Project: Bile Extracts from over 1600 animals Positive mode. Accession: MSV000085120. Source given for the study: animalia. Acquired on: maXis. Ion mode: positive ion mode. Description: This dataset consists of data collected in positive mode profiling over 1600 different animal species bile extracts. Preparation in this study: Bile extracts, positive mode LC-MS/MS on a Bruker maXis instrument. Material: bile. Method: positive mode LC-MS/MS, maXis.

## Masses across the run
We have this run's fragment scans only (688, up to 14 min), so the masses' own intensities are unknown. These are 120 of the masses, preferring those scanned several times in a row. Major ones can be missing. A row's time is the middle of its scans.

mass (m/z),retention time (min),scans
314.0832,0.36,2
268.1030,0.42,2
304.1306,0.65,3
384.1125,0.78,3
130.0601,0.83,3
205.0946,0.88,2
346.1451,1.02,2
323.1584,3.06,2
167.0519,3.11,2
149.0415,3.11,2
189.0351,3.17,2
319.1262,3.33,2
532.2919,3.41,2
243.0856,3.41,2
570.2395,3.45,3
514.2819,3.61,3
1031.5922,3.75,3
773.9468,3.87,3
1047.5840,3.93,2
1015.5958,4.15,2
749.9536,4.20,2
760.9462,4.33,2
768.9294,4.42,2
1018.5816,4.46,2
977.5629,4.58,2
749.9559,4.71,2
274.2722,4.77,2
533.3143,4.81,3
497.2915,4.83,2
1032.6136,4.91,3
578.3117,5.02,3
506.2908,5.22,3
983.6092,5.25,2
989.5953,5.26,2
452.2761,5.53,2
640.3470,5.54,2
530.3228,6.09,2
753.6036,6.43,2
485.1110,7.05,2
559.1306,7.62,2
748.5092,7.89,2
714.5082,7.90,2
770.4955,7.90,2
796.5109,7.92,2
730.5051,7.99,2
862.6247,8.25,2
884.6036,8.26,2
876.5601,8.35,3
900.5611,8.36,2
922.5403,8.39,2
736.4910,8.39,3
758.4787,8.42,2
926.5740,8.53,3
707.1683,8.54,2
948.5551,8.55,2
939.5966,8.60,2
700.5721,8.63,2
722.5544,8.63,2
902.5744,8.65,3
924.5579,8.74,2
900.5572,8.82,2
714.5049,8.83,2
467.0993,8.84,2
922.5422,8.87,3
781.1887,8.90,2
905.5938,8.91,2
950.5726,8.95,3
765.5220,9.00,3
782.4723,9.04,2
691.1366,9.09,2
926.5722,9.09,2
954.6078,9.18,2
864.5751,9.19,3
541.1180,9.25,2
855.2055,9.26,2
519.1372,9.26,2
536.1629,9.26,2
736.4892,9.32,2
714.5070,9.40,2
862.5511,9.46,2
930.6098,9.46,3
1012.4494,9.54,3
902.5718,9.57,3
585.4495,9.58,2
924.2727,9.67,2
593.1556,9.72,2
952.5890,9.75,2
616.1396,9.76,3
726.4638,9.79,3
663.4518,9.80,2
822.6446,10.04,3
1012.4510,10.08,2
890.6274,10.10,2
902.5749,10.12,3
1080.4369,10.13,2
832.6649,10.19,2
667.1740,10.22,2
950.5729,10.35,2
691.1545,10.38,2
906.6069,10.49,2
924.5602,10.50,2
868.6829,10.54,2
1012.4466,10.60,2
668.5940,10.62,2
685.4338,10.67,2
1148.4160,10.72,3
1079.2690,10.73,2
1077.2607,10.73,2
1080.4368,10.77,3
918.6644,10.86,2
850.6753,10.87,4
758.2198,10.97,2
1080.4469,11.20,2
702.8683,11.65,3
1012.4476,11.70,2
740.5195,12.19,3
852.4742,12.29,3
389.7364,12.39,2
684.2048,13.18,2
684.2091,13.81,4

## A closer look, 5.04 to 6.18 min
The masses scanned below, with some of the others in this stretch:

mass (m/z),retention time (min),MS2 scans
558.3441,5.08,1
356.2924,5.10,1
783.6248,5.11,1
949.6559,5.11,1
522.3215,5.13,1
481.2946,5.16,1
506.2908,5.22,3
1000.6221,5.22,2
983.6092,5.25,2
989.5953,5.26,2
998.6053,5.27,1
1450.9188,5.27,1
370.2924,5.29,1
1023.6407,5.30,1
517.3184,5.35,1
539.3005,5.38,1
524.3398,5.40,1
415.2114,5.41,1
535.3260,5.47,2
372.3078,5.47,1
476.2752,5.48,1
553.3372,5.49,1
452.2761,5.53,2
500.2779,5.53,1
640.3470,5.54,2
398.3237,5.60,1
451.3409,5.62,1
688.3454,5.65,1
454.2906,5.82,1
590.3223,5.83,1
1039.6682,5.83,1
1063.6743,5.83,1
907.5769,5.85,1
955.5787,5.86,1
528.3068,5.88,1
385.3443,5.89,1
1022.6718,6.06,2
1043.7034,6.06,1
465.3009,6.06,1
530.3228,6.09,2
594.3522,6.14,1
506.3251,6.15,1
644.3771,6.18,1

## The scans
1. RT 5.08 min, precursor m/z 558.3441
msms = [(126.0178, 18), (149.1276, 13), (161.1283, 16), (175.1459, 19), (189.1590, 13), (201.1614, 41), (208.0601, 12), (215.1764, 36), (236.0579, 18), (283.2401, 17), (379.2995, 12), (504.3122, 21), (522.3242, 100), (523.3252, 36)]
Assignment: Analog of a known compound (CC(CCC(O)C(C)C(=O)O)C1CCC2C3C(O)CC4CC(O)CCC4(C)C3CCC12C); mass difference +107.0041, +C2H5NO2S. Formula C29H51NO7S, [M+H]+. The formula is firmer than the structure.
Annotated peaks: 175.1459 C13H19+; 201.1614 C15H21+; 215.1764 C16H23+; 504.3122 C29H46NO4S+; 522.3242 C29H48NO5S+

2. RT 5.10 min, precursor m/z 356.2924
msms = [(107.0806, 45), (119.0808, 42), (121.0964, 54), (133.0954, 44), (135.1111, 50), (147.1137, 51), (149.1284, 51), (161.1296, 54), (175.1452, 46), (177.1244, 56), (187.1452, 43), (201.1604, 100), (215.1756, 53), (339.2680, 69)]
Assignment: Likely formula C24H41NO3 ([M+H-2H2O]+, ion C24H38NO+). (p = 0.79). Class: Steroids and steroid derivatives.
Annotated peaks: 147.1137 C11H15+; 161.1296 C12H17+; 175.1452 C13H19+; 177.1244 C12H17O+; 187.1452 C14H19+; 201.1604 C15H21+; 215.1756 C16H23+; 339.2680 C24H35O+
Possible structures (probability): CC(CCC(N)=O)C1CCC2C3C(O)CC4CC(O)CCC4(C)C3CCC12C as [M+H-2H2O]+ 0.16; CC(CCC(N)=O)C1CCC2C3CC(O)C4CC(O)CCC4(C)C3CCC12C as [M+H-2H2O]+ (in silico) 0.11; CC(CCC(N)=O)C1CCC2C3=CCC4CC(O)CCC4(C)C3CCC21C as [M+H-H2O]+ 0.10; none of these 0.63

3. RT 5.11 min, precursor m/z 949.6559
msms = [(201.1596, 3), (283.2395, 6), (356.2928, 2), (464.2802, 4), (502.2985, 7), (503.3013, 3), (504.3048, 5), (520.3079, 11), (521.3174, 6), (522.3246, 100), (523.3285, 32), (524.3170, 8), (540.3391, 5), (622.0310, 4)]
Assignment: Ion formula probably C54H90N2NaO10+. Another ion of the same compound would help confirm this. (p = 0.59)

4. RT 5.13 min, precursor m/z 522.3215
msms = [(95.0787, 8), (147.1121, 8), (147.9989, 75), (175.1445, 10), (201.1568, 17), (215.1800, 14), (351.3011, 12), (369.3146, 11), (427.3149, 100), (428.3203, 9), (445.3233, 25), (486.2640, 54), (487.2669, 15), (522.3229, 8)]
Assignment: The ion is C29H48NO5S+. (p = 0.93). Class: Steroids and steroid derivatives. This scan alone may not settle the call.
Annotated peaks: 175.1445 C13H19+; 215.1800 C13H27S+; 445.3233 C28H45O4+; 522.3229 C29H48NO5S+ precursor

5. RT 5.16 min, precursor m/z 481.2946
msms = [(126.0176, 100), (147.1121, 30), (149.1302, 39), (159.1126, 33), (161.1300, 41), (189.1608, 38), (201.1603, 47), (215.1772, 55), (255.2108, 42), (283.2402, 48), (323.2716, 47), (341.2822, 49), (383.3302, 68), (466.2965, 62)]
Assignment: Likely formula C27H48O7S ([M+H-2H2O]+, ion C27H45O5S+). (p = 0.72). Class: Steroids and steroid derivatives. This scan alone may not settle the call.
Annotated peaks: 149.1302 C11H17+; 161.1300 C12H17+; 189.1608 C14H21+; 201.1603 C15H21+; 215.1772 C16H23+; 383.3302 C27H43O+

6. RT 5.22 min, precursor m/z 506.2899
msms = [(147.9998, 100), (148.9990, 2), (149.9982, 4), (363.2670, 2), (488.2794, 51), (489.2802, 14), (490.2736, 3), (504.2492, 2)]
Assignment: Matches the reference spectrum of Taurolithocholic acid. Formula C26H45NO5S, ion [M+Na]+, structure C(CC(=O)NCCS(=O)(=O)O)C(C)C1CCC2C3CCC4CC(O)CCC4(C)C3CCC12C. The spectrum does not separate it from CC(CCC(=O)NCCS(=O)(=O)O)C1CCC2C3CCC4CCCCC4(C)C3CC(O)C12C. Compound class: Lipids and lipid-like molecules / Steroids and steroid derivatives.
Annotated peaks: 488.2794 C26H43NNaO4S+

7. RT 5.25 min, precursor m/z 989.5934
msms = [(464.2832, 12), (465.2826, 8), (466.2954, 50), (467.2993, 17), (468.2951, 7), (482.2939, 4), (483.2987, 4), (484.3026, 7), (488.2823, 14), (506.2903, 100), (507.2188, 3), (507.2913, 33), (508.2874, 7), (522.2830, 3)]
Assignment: Comes out with scan 6, and together they fit one molecule, C26H45NO5S, as [M+Na]+ there and [2M+Na]+ here. So this ion is probably C52H90N2NaO10S2+.

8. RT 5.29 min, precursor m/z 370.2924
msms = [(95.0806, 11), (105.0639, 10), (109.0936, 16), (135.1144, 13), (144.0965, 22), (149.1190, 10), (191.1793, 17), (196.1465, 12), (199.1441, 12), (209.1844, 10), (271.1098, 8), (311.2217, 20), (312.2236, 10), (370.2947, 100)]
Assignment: The ion is C21H40NO4+. This scan alone may not settle the call.

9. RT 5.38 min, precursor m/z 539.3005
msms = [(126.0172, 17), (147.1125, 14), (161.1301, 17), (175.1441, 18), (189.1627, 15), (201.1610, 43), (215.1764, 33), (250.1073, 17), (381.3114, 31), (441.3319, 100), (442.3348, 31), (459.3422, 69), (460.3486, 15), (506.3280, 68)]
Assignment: Likely formula C27H48O7S ([M+Na]+, ion C27H48NaO7S+). (p = 0.89). Class: Steroids and steroid derivatives.
Annotated peaks: 189.1627 C14H21+; 441.3319 C27H46NaO3+; 459.3422 C27H48NaO4+

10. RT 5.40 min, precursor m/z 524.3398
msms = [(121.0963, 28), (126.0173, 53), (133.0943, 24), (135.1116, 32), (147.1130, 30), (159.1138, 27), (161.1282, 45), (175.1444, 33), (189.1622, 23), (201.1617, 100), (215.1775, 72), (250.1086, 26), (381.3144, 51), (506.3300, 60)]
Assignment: [M+H-H2O]+ of C29H51NO6S; a weak lead is 3alpha,7alpha-dihydroxy-5beta-cholestan-26-oyl taurine, CC(CCCC(C)C1CCC2C3C(O)CC4CC(O)CCC4(C)C3CCC12C)C(=O)NCCS(=O)(=O)O or something close to it. (p = 0.51).
Annotated peaks: 126.0173 C5H4NO3+; 159.1138 C12H15+; 175.1444 C13H19+; 189.1622 C14H21+; 201.1617 C15H21+; 215.1775 C16H23+; 250.1086 C10H20NO4S+; 506.3300 C29H48NO4S+
Possible structures for C29H51NO6S [M+H-H2O]+ (probability): 3alpha,7alpha-dihydroxy-5beta-cholestan-26-oyl taurine, CC(CCCC(C)C1CCC2C3C(O)CC4CC(O)CCC4(C)C3CCC12C)C(=O)NCCS(=O)(=O)O 0.41; none of these 0.59

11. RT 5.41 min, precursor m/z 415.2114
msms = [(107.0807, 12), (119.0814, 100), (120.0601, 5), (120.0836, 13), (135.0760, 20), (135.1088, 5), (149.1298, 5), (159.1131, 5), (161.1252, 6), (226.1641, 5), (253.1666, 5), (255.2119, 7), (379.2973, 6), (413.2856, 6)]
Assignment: Likely formula C24H30O6 ([M+H]+, ion C24H31O6+). Much of the strong signal is not assigned to this ion.

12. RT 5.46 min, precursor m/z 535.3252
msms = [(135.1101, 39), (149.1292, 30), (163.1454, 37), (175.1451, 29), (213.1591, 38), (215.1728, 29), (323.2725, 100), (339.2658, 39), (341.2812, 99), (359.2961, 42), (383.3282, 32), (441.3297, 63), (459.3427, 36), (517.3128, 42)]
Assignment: Ion formula probably C30H47O8+. (p = 0.67). Class: Steroids and steroid derivatives.
Annotated peaks: 149.1292 C11H17+; 163.1454 C12H19+; 175.1451 C13H19+; 323.2725 C24H35+; 339.2658 C24H35O+; 341.2812 C24H37O+; 383.3282 C27H43O+; 517.3128 C30H45O7+
Possible structures for C30H48O9 [M+H-H2O]+ (probability): CC(CCC(=O)O)C1CCC2C3CCC4CC(OC(=O)C(O)C(O)C(O)C(O)C=O)CCC4(C)C3CCC12C (in silico) 0.14; none of these 0.86

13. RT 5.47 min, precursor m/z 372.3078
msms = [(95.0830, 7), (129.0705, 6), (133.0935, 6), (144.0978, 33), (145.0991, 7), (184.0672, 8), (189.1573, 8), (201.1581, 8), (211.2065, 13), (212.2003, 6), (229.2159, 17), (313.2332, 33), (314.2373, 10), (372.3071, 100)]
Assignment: Ion formula probably C21H42NO4+.

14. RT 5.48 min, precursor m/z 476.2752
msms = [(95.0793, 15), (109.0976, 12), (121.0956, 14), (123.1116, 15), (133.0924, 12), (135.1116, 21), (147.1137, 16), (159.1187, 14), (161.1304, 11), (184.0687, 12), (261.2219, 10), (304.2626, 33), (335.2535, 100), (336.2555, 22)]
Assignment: The ion is C23H43NO7P+. (p = 0.94).
Annotated peaks: 147.1137 C11H15+; 161.1304 C12H17+; 304.2626 C20H34NO+; 335.2535 C21H35O3+

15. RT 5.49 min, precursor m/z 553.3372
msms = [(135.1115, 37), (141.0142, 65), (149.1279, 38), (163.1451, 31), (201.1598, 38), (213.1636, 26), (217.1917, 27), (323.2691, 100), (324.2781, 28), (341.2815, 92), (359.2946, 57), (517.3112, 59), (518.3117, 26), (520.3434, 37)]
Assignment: The ion is C30H49O9+. (p = 0.98).
Annotated peaks: 163.1451 C12H19+; 201.1598 C15H21+; 213.1636 C16H21+; 217.1917 C16H25+; 323.2691 C24H35+; 341.2815 C24H37O+; 359.2946 C24H39O2+; 517.3112 C30H45O7+
Possible structures for C30H48O9 [M+H]+ (probability): lithocholoyl-3-O-(beta-glucuronate), CC(CCC(=O)O)C1CCC2C3CCC4CC(OC5OC(C(=O)O)C(O)C(O)C5O)CCC4(C)C3CCC12C 0.22; lithocholoyl-24-O-(beta-glucuronate), CC(CCC(=O)OC1OC(C(=O)O)C(O)C(O)C1O)C1CCC2C3CCC4CC(O)CCC4(C)C3CCC12C 0.05; none of these 0.73

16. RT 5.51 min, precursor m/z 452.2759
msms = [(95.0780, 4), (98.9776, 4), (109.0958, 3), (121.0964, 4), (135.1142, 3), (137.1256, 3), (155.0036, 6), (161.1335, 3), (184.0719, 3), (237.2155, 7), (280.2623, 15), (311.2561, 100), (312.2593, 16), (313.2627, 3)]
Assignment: [M+H]+ of LPE 16:1, C21H42NO7P (rule-based lipid annotation).
Annotated peaks: 280.2623 C18H34NO+; 311.2561 C19H35O3+

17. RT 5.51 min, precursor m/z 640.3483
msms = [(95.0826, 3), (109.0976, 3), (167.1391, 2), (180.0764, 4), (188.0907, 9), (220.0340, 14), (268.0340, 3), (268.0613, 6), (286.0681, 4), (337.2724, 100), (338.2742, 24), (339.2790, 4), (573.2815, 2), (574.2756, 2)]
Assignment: The ion is C29H55NO12P+. (p = 1.00). Class: Glycerophospholipids.
Annotated peaks: 188.0907 C8H14NO4+; 220.0340 C7H11NO5P+; 337.2724 C21H37O3+

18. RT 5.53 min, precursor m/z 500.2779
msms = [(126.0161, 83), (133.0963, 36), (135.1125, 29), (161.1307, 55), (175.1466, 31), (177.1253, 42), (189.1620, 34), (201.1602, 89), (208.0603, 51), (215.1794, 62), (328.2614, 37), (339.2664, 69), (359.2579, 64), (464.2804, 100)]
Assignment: The ion is C25H43NO7P+. This scan alone may not settle the call. (p = 0.96).
Annotated peaks: 126.0161 C5H4NO3+; 161.1307 C12H17+; 175.1466 C13H19+; 177.1253 C12H17O+; 189.1620 C14H21+; 201.1602 C15H21+; 208.0603 C10H10NO4+; 215.1794 C16H23+; 328.2614 C22H34NO+; 339.2664 C24H35O+; 359.2579 C23H35O3+

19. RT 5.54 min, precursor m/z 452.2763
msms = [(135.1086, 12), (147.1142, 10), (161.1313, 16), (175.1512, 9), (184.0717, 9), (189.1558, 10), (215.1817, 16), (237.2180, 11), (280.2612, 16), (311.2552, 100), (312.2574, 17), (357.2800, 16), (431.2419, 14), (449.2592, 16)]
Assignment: The ion is C21H43NO7P+. (p = 0.98). Class: Glycerophospholipids.
Annotated peaks: 147.1142 C11H15+; 161.1313 C12H17+; 184.0717 C5H15NO4P+; 237.2180 C16H29O+; 280.2612 C18H34NO+; 311.2552 C19H35O3+

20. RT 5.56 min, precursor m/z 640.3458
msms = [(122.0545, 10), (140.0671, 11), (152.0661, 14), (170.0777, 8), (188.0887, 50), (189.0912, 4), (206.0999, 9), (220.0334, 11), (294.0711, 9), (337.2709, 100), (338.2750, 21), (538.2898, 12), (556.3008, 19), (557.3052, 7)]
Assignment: Likely formula C29H54NO12P ([M+H]+, ion C29H55NO12P+). (p = 0.98). Class: Glycerophospholipids.
Annotated peaks: 170.0777 C8H12NO3+; 188.0887 C8H14NO4+; 206.0999 C8H16NO5+; 220.0334 C7H11NO5P+; 337.2709 C21H37O3+
Possible structures for C29H54NO12P [M+H]+ (probability): CCCCCC=CCC=CCCCCCCCC(=O)OCC(O)COP(=O)(O)OCCNCC1(O)OCC(O)C(O)C1O 0.44; CCCCCC=CCC=CCCCCCCCC(=O)OC(CO)COP(=O)(O)OCCNCC1(O)OCC(O)C(O)C1O 0.27; Hexosyl LPE 18:2, CCCCCC=CCC=CCCCCCCCC(=O)OC(CO)COP(=O)(O)OCCNC1OC(CO)C(O)C(O)C1O 0.06; none of these 0.23

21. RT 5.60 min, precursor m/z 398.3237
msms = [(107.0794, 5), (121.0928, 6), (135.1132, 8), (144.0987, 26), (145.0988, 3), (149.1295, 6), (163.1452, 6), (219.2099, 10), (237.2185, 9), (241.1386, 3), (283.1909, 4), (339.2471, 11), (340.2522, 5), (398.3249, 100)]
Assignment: The ion is C23H44NO4+. (p = 0.91).
Annotated peaks: 144.0987 C7H14NO2+; 145.0988 C11H13+; 149.1295 C11H17+; 163.1452 C12H19+; 219.2099 C16H27+; 237.2185 C16H29O+; 241.1386 C13H21O4+; 339.2471 C20H35O4+; 398.3249 C23H44NO4+ precursor

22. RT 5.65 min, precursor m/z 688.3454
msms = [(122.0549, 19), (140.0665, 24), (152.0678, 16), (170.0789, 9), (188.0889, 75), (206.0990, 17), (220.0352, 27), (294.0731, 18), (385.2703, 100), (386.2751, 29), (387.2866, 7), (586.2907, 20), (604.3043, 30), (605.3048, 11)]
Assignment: [M+H]+ of C33H54NO12P; a weak lead is CCC=CCC=CCC=CCC=CCC=CCC=CCCC(=O)OC(CO)COP(=O)(O)OCCNCC1(O)OCC(O)C(O)C1O or something close to it. (p = 0.51).
Annotated peaks: 152.0678 C8H10NO2+; 170.0789 C8H12NO3+; 188.0889 C8H14NO4+; 206.0990 C8H16NO5+; 387.2866 C25H39O3+
Possible structures for C33H54NO12P [M+H]+ (probability): CCC=CCC=CCC=CCC=CCC=CCC=CCCC(=O)OC(CO)COP(=O)(O)OCCNCC1(O)OCC(O)C(O)C1O 0.37; CCC=CCC=CCC=CCC=CCC=CCC=CCCC(=O)OCC(O)COP(=O)(O)OCCNCC1(O)OCC(O)C(O)C1O 0.33; none of these 0.30

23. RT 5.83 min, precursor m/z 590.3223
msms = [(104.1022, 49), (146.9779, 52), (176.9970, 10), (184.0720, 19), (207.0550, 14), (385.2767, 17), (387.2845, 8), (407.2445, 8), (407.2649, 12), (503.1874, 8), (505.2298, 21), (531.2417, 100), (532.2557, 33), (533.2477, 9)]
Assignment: A weak lead: LPC 22:6, C30H50NO7P, [M+Na]+. (p = 0.61).
Annotated peaks: 505.2298 C25H39NaO7P+; 531.2417 C27H41NaO7P+

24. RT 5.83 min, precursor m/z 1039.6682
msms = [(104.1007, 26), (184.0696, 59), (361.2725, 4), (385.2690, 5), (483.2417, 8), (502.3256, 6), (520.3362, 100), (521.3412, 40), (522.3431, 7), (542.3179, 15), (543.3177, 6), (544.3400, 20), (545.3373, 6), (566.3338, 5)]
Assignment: Ion formula probably C52H101N2O14P2+. This scan alone may not settle the call. Much of the strong signal is not assigned to this ion.

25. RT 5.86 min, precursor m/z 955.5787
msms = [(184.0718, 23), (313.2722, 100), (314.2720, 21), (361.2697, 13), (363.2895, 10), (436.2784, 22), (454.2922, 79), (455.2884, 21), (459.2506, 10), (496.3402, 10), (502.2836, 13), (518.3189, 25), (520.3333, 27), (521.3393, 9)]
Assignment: Ion formula probably C46H89N2O14P2+. Another ion of the same compound would help confirm this. (p = 0.74)

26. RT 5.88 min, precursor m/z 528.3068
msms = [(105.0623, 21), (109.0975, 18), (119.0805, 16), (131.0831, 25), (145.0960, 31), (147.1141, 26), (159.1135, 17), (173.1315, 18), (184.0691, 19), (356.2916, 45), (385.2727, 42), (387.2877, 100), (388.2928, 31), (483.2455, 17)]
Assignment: The ion is C27H47NO7P+. (p = 0.98). Class: Glycerophospholipids.
Annotated peaks: 131.0831 C10H11+; 147.1141 C11H15+; 159.1135 C12H15+; 173.1315 C13H17+; 356.2916 C24H38NO+; 385.2727 C25H37O3+; 387.2877 C25H39O3+; 483.2455 C25H40O7P+

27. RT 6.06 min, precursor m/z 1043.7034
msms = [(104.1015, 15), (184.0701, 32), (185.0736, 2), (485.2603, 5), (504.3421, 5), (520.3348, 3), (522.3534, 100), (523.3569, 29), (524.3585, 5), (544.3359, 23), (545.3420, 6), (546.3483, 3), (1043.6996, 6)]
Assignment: The ion is C52H105N2O14P2+. Much of the strong signal is not assigned to this ion.

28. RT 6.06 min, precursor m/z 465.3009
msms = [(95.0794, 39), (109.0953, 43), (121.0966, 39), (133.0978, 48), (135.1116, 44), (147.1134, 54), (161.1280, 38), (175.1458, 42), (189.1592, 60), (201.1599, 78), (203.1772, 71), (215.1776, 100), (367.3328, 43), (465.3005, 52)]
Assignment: Likely formula C27H48O6S ([M+H-2H2O]+, ion C27H45O4S+). (p = 0.81). Class: Steroids and steroid derivatives. This scan alone may not settle the call.
Annotated peaks: 175.1458 C13H19+; 201.1599 C15H21+; 203.1772 C15H23+; 215.1776 C16H23+; 367.3328 C27H43+; 465.3005 C27H45O4S+ precursor
Possible structures for C27H48O6S [M+H-2H2O]+ (probability): CC(C)C(CCC(C)C1CCC2C3C(O)CC4CC(O)CCC4(C)C3CCC12C)OS(=O)(=O)O 0.12; CC(CCCC(C)C1CCC2C3C(O)CC4CC(O)CCC4(C)C3CCC12C)COS(=O)(=O)O (in silico) 0.09; none of these 0.79

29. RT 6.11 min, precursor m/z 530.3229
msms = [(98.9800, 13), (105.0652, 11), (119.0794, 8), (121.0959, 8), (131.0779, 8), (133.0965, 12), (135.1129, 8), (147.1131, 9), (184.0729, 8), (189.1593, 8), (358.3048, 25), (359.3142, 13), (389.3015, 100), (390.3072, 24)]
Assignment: The ion is C27H49NO7P+. (p = 0.99). Class: Glycerophospholipids.
Annotated peaks: 358.3048 C24H40NO+; 359.3142 C21H43O4+; 389.3015 C25H41O3+

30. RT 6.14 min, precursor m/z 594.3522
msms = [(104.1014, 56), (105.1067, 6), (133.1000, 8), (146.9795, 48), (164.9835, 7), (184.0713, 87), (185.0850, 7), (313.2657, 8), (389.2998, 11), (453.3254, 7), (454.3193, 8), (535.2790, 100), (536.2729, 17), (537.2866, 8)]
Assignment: Ion formula probably C30H54NNaO7P+. (p = 0.66).
Annotated peaks: 133.1000 C10H13+; 146.9795 C2H5NaO4P+; 453.3254 C28H46NaO3+; 535.2790 C27H45NaO7P+; 536.2729 C26H44NNaO7P+; 537.2866 C27H47NaO7P+

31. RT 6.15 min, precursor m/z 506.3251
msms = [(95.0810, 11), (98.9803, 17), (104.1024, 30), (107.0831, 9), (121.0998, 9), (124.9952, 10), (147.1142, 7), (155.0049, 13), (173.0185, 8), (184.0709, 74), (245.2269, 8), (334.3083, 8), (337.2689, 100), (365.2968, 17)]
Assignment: [M+H]+ of LPE 20:2, C25H48NO7P. (p = 0.93).
Annotated peaks: 107.0831 C8H11+; 121.0998 C9H13+; 147.1142 C11H15+; 173.0185 C3H10O6P+; 184.0709 C5H15NO4P+; 334.3083 C22H40NO+; 337.2689 C21H37O3+

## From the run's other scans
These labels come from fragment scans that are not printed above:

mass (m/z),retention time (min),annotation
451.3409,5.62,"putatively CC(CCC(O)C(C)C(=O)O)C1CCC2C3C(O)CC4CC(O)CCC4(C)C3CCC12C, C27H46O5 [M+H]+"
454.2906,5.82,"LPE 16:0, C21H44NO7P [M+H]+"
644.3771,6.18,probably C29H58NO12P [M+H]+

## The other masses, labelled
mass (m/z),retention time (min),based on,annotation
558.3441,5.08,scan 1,probably C29H51NO7S [M+H]+
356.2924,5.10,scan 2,probably C24H41NO3 [M+H-2H2O]+
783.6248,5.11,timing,probably [2M+H]+ of the molecule that gives 356.2924 (C24H41NO3)
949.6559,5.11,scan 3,tentatively C54H90N2NaO10+
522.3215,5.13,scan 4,probably C29H48NO5S+
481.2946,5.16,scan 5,probably C27H48O7S [M+H-2H2O]+
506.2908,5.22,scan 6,"putatively Taurolithocholic acid or an isomer, C26H45NO5S [M+Na]+"
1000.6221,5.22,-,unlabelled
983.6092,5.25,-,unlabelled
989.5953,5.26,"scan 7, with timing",probably [2M+Na]+ of the molecule that gives 506.2908 (putatively Taurolithocholic acid or an isomer)
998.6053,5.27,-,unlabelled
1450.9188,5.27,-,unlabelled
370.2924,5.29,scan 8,probably C21H40NO4+
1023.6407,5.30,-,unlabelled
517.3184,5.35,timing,probably [M+H]+ of the molecule that gives 539.3005 (C27H48O7S)
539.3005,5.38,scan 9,probably C27H48O7S [M+Na]+
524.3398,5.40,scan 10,"tentatively 3alpha,7alpha-dihydroxy-5beta-cholestan-26-oyl taurine or an isomer, C29H51NO6S [M+H-H2O]+"
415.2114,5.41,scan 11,probably C24H30O6 [M+H]+ (the spectrum may be mixed)
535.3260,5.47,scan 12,tentatively C30H47O8+
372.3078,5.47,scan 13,tentatively C21H42NO4+
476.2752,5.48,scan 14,C23H43NO7P+
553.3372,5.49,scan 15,C30H49O9+
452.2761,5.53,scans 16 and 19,"LPE 16:1, C21H42NO7P [M+H]+"
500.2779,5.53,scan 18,probably C25H43NO7P+
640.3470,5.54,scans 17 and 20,probably C29H54NO12P [M+H]+
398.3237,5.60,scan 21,C23H44NO4+
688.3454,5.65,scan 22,"tentatively CCC=CCC=CCC=CCC=CCC=CCC=CCCC(=O)OC(CO)COP(=O)(O)OCCNCC1(O)OCC(O)C(O)C1O or an isomer, C33H54NO12P [M+H]+"
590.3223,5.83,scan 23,"tentatively LPC 22:6, C30H50NO7P [M+Na]+"
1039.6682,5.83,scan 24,tentatively C52H101N2O14P2+ (the spectrum may be mixed)
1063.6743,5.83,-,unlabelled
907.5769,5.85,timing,probably [2M+H]+ of the molecule that gives 454.2906 (LPE 16:0)
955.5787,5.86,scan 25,tentatively C46H89N2O14P2+
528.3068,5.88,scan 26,C27H47NO7P+
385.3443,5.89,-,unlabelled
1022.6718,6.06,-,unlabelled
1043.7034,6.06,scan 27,probably C52H105N2O14P2+ (the spectrum may be mixed)
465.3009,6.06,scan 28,probably C27H48O6S [M+H-2H2O]+
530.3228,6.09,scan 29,C27H49NO7P+
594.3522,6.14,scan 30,tentatively C30H54NNaO7P+
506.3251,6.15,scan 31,"LPE 20:2, C25H48NO7P [M+H]+"

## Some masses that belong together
- At 5.10 min, 2 masses probably come from one molecule, C24H41NO3: 356.2924 [M+H-2H2O]+ and 783.6248 [2M+H]+.
- At 5.22 min, 2 masses probably come from one molecule, putatively Taurolithocholic acid or an isomer (C26H45NO5S): 506.2908 [M+Na]+ and 989.5953 [2M+Na]+.
- At 5.38 min, 2 masses probably come from one molecule, C27H48O7S: 539.3005 [M+Na]+ and 517.3184 [M+H]+.
- At 5.82 min, 2 masses probably come from one molecule, LPE 16:0 (C21H44NO7P): 454.2906 [M+H]+ and 907.5769 [2M+H]+.